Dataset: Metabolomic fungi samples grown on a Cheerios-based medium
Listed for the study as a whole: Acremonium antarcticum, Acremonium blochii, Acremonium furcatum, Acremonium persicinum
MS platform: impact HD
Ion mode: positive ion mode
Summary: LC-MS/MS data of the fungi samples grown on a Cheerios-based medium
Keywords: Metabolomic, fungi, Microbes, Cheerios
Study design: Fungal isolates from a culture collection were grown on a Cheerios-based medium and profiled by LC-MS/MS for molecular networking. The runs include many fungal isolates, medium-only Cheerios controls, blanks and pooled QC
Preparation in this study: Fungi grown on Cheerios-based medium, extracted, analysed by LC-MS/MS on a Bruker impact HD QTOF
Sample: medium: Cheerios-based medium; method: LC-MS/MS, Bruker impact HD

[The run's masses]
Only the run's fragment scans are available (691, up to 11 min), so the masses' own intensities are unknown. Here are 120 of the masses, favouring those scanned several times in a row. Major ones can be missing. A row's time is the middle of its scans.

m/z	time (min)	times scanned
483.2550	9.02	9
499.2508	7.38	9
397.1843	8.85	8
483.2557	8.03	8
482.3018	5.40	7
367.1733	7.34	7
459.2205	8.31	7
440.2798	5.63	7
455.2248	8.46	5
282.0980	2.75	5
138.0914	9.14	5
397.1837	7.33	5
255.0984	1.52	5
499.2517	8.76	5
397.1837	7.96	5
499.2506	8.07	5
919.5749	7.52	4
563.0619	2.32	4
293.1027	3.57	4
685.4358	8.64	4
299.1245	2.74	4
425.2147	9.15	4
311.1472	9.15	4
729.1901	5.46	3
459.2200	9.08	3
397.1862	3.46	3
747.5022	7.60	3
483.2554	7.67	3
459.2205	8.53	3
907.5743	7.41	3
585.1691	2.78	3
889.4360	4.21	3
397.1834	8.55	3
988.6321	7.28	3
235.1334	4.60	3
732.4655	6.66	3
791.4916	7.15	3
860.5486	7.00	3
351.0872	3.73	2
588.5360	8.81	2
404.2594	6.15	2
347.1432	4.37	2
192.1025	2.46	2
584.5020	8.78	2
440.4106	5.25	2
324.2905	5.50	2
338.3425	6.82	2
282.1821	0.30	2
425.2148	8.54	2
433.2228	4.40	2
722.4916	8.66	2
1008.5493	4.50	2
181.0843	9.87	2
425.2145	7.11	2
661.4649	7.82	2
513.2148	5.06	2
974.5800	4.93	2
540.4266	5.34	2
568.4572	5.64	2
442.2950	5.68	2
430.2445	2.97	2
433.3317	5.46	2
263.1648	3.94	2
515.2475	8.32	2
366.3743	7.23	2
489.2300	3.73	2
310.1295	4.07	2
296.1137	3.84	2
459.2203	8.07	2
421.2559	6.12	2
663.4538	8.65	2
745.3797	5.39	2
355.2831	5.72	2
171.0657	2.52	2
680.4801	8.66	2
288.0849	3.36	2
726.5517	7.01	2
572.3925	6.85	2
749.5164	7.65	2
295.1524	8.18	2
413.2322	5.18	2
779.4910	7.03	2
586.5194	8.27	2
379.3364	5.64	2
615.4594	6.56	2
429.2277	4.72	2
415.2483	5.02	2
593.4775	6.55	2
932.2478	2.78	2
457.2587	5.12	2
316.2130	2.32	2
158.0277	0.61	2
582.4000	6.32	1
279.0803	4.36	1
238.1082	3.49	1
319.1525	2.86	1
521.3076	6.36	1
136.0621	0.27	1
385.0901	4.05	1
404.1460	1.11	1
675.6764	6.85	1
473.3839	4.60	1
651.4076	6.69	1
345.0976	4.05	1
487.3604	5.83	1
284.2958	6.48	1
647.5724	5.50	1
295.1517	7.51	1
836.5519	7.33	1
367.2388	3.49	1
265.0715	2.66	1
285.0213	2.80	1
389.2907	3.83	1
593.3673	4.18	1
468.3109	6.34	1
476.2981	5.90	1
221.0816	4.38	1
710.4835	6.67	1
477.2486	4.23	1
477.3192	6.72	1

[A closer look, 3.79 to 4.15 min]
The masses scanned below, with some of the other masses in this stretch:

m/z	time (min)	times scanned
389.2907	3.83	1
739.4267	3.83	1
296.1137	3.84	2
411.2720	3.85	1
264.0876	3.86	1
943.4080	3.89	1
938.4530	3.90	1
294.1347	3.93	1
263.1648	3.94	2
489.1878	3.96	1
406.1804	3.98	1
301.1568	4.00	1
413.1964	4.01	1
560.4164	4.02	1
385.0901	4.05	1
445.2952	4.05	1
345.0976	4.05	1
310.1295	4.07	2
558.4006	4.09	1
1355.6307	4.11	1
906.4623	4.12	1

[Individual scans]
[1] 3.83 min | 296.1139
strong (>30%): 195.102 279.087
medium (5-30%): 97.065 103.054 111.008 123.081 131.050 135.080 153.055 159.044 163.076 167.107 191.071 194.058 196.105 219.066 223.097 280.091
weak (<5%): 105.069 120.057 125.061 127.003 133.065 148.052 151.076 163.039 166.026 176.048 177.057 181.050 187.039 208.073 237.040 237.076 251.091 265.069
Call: Ion C14H18NO6+, likely [M+NH4]+ of C14H14O6; structure open. Confidence 0.82.
Peaks:
- 279.087 = C14H15O6+ loss of NH3
- 223.097 = C12H15O4+ loss of C2H3NO2
- 219.066 = C12H11O4+ loss of C2H7NO2
- 195.102 = C11H15O3+
- 191.071 = C11H11O3+
- 167.107 = C10H15O2+
- 163.076 = C10H11O2+
- 159.044 = C10H7O2+
- 153.055 = C8H9O3+
- 135.080 = C9H11O+
- 131.050 = C9H7O+
- 111.008 = C5H3O3+
- 103.054 = C8H7+
- 97.065 = C6H9O+

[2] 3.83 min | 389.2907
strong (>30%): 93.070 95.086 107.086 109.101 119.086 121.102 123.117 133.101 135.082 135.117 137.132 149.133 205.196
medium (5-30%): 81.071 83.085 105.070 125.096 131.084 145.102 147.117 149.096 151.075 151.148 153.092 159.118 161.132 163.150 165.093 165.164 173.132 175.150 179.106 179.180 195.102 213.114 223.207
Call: Tentative formulas, best first: C21H41O6+ 0.51; C22H37N4O2+ 0.14. If right, neutral C21H40O6, [M+H]+. If C21H41O6+: assigned product ions: 223.207 C15H27O+, 213.114 C11H17O4+, 205.196 C15H25+, 195.102 C11H15O3+, 179.180 C13H23+, 173.132 C13H17+, 165.164 C12H21+, 165.093 C10H13O2+, 161.132 C12H17+, 159.118 C12H15+, 153.092 C9H13O2+, 151.148 C11H19+, 151.075 C9H11O2+, 149.133 C11H17+, 149.096 C10H13O+, 147.117 C11H15+, 145.102 C11H13+, 137.132 C10H17+, 135.117 C10H15+, 135.082 C9H11O+, 133.101 C10H13+, 125.096 C8H13O+, 123.117 C9H15+, 121.102 C9H13+, 119.086 C9H11+, 109.101 C8H13+, 107.086 C8H11+, 105.070 C8H9+, 95.086 C7H11+, 93.070 C7H9+, 83.085 C6H11+, 81.071 C6H9+.

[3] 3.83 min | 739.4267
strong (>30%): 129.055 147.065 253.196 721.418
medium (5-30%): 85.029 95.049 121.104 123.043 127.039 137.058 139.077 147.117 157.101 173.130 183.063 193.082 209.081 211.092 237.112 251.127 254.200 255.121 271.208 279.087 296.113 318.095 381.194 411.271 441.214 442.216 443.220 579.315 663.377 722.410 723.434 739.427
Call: Tentatively CC1OC(OC2C(OC3CCC4(C)C(=CCC5C4CCC4(C)C5CC5OC6(CCC(CO)CO6)C(C)C54)C3)OC(CO)C(O)C2O)C(O)C(O)C1O or a related isomer (C39H62O13, [M+H]+). Confidence 0.51. Likely class: Steroids and steroid derivatives.
Peaks:
- 739.427 = C39H63O13+ (precursor)
- 721.418 = C39H61O12+ loss of H2O
- 663.377 = C36H55O11+ loss of C3H8O2
- 579.315 = C31H47O10+
- 441.214 = C22H33O9+
- 381.194 = C20H29O7+
- 279.087 = C14H15O6+
- 271.208 = C19H27O+
- 253.196 = C19H25+
- 251.127 = C14H19O4+
- 237.112 = C13H17O4+
- 209.081 = C11H13O4+
- 157.101 = C12H13+
- 147.117 = C11H15+
- 147.065 = C6H11O4+
- 139.077 = C8H11O2+
- 129.055 = C6H9O3+
- 127.039 = C6H7O3+
- 95.049 = C6H7O+
- 85.029 = C4H5O2+
Structure candidates for C39H62O13 [M+H]+, most likely first:
- CC1OC(OC2C(OC3CCC4(C)C(=CCC5C4CCC4(C)C5CC5OC6(CCC(CO)CO6)C(C)C54)C3)OC(CO)C(O)C2O)C(O)C(O)C1O, p=0.07
- CC1OC(OC2C(OC3CCC4(C)C(=CCC5C4CCC4(C)C5CC5OC6(CCC(C)(CO)O6)C(C)C54)C3)OC(CO)C(O)C2O)C(O)C(O)C1O, p=0.04
- CC1OC(OC2C(OC3CCC4(C)C(=CCC5C4CCC4(C)C5CC5OC6(CCC(C)(O)CO6)C(C)C54)C3)OC(CO)C(O)C2O)C(O)C(O)C1O, p=0.03
- not listed, p=0.86

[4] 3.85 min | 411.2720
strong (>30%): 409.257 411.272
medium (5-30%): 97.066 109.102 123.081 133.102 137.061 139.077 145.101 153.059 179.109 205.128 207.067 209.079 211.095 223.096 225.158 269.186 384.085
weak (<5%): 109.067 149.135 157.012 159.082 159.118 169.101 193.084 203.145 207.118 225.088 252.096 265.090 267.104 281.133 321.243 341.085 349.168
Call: Small ions: 145.101 C11H13+, 133.102 C10H13+, 109.102 C8H13+, 97.066 C6H9O+.

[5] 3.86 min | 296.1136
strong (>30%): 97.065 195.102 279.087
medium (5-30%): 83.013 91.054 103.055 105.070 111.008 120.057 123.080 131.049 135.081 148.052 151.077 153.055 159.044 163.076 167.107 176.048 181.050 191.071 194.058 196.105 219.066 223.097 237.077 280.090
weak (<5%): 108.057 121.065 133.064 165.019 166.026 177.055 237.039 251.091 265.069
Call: Ion C14H18NO6+, likely [M+NH4]+ of C14H14O6; structure open. Confidence 0.82.
Peaks:
- 279.087 = C14H15O6+ loss of NH3
- 237.077 = C12H13O5+ loss of C2H5NO
- 237.039 = C11H9O6+ loss of C3H9N
- 223.097 = C12H15O4+ loss of C2H3NO2
- 219.066 = C12H11O4+ loss of C2H7NO2
- 195.102 = C11H15O3+
- 191.071 = C11H11O3+
- 181.050 = C9H9O4+
- 177.055 = C10H9O3+
- 167.107 = C10H15O2+
- 165.019 = C8H5O4+
- 163.076 = C10H11O2+
- 159.044 = C10H7O2+
- 153.055 = C8H9O3+
- 151.077 = C9H11O2+
- 135.081 = C9H11O+
- 131.049 = C9H7O+
- 111.008 = C5H3O3+
- 105.070 = C8H9+
- 103.055 = C8H7+
- 97.065 = C6H9O+
- 91.054 = C7H7+
- 83.013 = C4H3O2+

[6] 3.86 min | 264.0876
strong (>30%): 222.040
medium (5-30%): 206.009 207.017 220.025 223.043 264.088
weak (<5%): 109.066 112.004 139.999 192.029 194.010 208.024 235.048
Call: Tentative composition C13H14NO5+. Confidence 0.59.
Peaks:
- 264.088 = C13H14NO5+ (precursor)
- 222.040 = C10H8NO5+ loss of C3H6
- 220.025 = C10H6NO5+ loss of C3H8
- 208.024 = C9H6NO5+ loss of C4H8

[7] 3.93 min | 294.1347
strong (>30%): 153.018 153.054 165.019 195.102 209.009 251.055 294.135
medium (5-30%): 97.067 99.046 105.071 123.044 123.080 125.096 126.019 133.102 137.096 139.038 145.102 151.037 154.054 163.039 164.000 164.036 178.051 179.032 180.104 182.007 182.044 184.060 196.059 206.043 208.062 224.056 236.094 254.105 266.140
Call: Tentative composition C15H20NO5+. Confidence 0.59.
Peaks:
- 294.135 = C15H20NO5+ (precursor)
- 266.140 = C14H20NO4+ loss of CO
- 236.094 = C12H14NO4+ loss of C3H6O
- 224.056 = C10H10NO5+ loss of C5H10
- 208.062 = C10H10NO4+ loss of C5H10O
- 195.102 = C11H15O3+ loss of C4H5NO2
- 184.060 = C8H10NO4+
- 182.044 = C8H8NO4+
- 178.051 = C9H8NO3+
- 165.019 = C8H5O4+
- 164.036 = C8H6NO3+
- 163.039 = C9H7O3+
- 153.054 = C8H9O3+
- 153.018 = C7H5O4+
- 145.102 = C11H13+
- 137.096 = C9H13O+
- 133.102 = C10H13+
- 126.019 = C5H4NO3+
- 125.096 = C8H13O+
- 105.071 = C8H9+

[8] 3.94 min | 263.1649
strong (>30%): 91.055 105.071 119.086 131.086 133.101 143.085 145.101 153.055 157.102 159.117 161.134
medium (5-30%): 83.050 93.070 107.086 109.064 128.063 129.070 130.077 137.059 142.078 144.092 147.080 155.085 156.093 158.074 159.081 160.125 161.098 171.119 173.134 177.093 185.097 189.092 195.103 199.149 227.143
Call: Level 3: related to the [M+H-H2O]+ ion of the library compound, CC1C(=O)CC2C3CCC(C(=O)O)C12CC3(C)CO, with +CH2 (+14.0157 Da). (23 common, 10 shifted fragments) That gives C16H23O3+. Treat the relationship as a lead only.
Peaks:
- 227.143 = C16H19O+ loss of 2 H2O
- 199.149 = C15H19+ loss of CH2O2 + H2O
- 189.092 = C12H13O2+ loss of C4H10O
- 185.097 = C13H13O+
- 173.134 = C13H17+ loss of C3H6O3
- 161.134 = C12H17+
- 161.098 = C11H13O+
- 159.117 = C12H15+
- 157.102 = C12H13+
- 147.080 = C10H11O+
- 145.101 = C11H13+
- 143.085 = C11H11+
- 133.101 = C10H13+
- 131.086 = C10H11+
- 129.070 = C10H9+
- 119.086 = C9H11+
- 107.086 = C8H11+
- 105.071 = C8H9+
- 93.070 = C7H9+
- 91.055 = C7H7+

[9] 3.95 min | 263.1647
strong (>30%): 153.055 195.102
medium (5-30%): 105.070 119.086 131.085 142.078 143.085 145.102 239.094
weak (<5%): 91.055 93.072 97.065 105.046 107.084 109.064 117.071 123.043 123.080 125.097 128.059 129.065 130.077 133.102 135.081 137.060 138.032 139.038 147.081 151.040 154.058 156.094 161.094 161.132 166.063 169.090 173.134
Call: Ion C16H23O3+, likely [M+H]+ of C16H22O3; structure open. Confidence 0.81.
Peaks:
- 195.102 = C11H15O3+ loss of C5H8
- 161.132 = C12H17+
- 153.055 = C8H9O3+
- 145.102 = C11H13+
- 143.085 = C11H11+
- 131.085 = C10H11+
- 119.086 = C9H11+
- 105.070 = C8H9+
- 97.065 = C6H9O+

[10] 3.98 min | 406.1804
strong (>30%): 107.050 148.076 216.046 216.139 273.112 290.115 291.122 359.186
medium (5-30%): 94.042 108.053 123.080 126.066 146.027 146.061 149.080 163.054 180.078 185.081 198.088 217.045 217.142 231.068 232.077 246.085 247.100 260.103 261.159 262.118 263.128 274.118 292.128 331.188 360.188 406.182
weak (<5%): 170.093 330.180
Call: Tentative formulas, best first: C20H28N3O4S+ 0.21.

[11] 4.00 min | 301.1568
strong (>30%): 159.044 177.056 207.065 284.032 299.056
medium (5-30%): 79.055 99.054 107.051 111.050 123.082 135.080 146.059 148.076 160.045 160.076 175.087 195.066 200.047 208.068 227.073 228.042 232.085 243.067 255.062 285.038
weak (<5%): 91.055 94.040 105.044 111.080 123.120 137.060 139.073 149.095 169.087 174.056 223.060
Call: Small ions: 79.055 C6H7+.

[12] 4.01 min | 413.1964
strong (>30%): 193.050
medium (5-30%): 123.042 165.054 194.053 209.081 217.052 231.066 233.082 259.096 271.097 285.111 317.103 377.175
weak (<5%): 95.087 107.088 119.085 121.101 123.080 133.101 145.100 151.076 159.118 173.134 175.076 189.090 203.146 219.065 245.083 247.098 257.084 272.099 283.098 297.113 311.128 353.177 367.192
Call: Tentative composition C22H30NaO6+. A better scan would help confirm this. Confidence 0.56.
Peaks:
- 367.192 = C21H28NaO4+ loss of CH2O2
- 353.177 = C22H25O4+
- 271.097 = C16H15O4+
- 257.084 = C15H13O4+
- 233.082 = C13H13O4+
- 231.066 = C13H11O4+
- 217.052 = C12H9O4+
- 193.050 = C10H9O4+
- 189.090 = C10H14NaO2+
- 175.076 = C11H11O2+
- 173.134 = C13H17+
- 165.054 = C9H9O3+

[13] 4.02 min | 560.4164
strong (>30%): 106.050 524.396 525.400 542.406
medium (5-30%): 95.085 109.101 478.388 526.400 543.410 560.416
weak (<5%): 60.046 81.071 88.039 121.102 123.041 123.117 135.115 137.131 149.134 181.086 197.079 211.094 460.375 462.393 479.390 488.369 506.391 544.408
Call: Tentative composition C30H58NO8+. Confidence 0.82.
Peaks:
- 560.416 = C30H58NO8+ (precursor)
- 542.406 = C30H56NO7+ loss of H2O
- 524.396 = C30H54NO6+ loss of 2 H2O
- 478.388 = C29H52NO4+
- 109.101 = C8H13+
- 106.050 = C3H8NO3+
- 95.085 = C7H11+

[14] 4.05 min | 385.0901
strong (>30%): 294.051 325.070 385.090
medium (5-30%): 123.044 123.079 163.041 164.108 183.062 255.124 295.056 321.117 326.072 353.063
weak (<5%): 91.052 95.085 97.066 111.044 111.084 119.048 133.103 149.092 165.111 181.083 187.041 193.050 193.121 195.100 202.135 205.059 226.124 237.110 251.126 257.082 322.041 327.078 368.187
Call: Likely methyl asterrate, COC(=O)c1cc(O)cc(OC)c1Oc1cc(C)cc(O)c1C(=O)OC (C18H18O8, [M+Na]+). Confidence 0.83.
Peaks:
- 385.090 = C18H18NaO8+ (precursor)
- 353.063 = C17H14NaO7+ loss of CH4O
- 325.070 = C16H14NaO6+ loss of C2H4O2
- 183.062 = C7H12NaO4+
Structure candidates for C18H18O8 [M+Na]+, most likely first:
- methyl asterrate, COC(=O)c1cc(O)cc(OC)c1Oc1cc(C)cc(O)c1C(=O)OC, p=0.83
- not listed, p=0.17

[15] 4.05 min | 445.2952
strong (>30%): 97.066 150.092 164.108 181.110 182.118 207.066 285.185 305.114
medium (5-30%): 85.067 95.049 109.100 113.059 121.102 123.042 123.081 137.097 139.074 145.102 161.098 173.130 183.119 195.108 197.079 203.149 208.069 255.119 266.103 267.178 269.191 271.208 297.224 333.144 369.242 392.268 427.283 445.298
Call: Tentative composition C27H41O5+. Some main peaks are unassigned, so the spectrum may be mixed.

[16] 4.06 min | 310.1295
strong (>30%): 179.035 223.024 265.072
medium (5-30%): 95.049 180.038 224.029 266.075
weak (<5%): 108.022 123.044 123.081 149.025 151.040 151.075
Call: Ion C15H20NO6+, likely [M+NH4]+ of C15H16O6; structure open. Confidence 0.96.
Peaks:
- 265.072 = C13H13O6+ loss of C2H7N
- 223.024 = C10H7O6+ loss of C5H13N
- 179.035 = C9H7O4+
- 95.049 = C6H7O+

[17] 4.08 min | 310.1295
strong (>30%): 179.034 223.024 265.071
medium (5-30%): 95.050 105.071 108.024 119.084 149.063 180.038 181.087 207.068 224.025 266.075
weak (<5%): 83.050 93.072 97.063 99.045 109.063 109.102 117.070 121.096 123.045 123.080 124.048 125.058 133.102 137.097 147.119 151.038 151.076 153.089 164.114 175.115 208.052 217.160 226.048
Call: Ion C15H20NO6+, likely [M+NH4]+ of C15H16O6; structure open. Confidence 0.89.
Peaks:
- 265.071 = C13H13O6+ loss of C2H7N
- 223.024 = C10H7O6+ loss of C5H13N
- 181.087 = C10H13O3+
- 179.034 = C9H7O4+
- 109.102 = C8H13+
- 105.071 = C8H9+
- 99.045 = C5H7O2+
- 95.050 = C6H7O+

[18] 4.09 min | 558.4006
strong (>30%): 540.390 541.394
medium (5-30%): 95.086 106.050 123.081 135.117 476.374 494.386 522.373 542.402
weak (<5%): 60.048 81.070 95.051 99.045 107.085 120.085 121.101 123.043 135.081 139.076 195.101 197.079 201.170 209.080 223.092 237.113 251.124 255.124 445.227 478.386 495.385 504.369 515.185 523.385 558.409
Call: Tentative composition C30H56NO8+. Confidence 0.61.
Peaks:
- 540.390 = C30H54NO7+ loss of H2O
- 494.386 = C29H52NO5+ loss of CH2O2 + H2O
- 476.374 = C29H50NO4+
- 135.117 = C10H15+
- 106.050 = C3H8NO3+
- 95.086 = C7H11+
- 81.070 = C6H9+

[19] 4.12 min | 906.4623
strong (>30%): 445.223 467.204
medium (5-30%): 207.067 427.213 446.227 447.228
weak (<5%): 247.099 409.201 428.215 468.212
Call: Tentative composition C46H64N7O12+. Another ion of the same compound would help confirm this. Confidence 0.64.

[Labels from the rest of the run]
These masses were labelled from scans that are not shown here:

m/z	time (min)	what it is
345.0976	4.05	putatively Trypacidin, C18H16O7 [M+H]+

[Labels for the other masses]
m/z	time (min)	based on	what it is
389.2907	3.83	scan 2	unassigned
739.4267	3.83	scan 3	tentatively CC1OC(OC2C(OC3CCC4(C)C(=CCC5C4CCC4(C)C5CC5OC6(CCC(CO)CO6)C(C)C54)C3)OC(CO)C(O)C2O)C(O)C(O)C1O or an isomer, C39H62O13 [M+H]+
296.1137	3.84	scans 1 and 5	probably C14H14O6 [M+NH4]+
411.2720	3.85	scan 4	unassigned
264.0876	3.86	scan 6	tentatively C13H14NO5+
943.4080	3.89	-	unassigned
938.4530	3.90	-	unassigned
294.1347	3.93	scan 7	tentatively C15H20NO5+
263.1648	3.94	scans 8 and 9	probably C16H22O3 [M+H]+
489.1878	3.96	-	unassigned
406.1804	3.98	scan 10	unassigned
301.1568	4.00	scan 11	unassigned
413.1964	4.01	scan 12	tentatively C22H30NaO6+
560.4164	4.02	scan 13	tentatively C30H58NO8+
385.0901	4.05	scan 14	likely methyl asterrate, C18H18O8 [M+Na]+
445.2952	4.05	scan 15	tentatively C27H41O5+ (the spectrum may be mixed)
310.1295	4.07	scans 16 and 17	probably C15H16O6 [M+NH4]+
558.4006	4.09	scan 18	tentatively C30H56NO8+
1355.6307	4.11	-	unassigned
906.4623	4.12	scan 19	tentatively C46H64N7O12+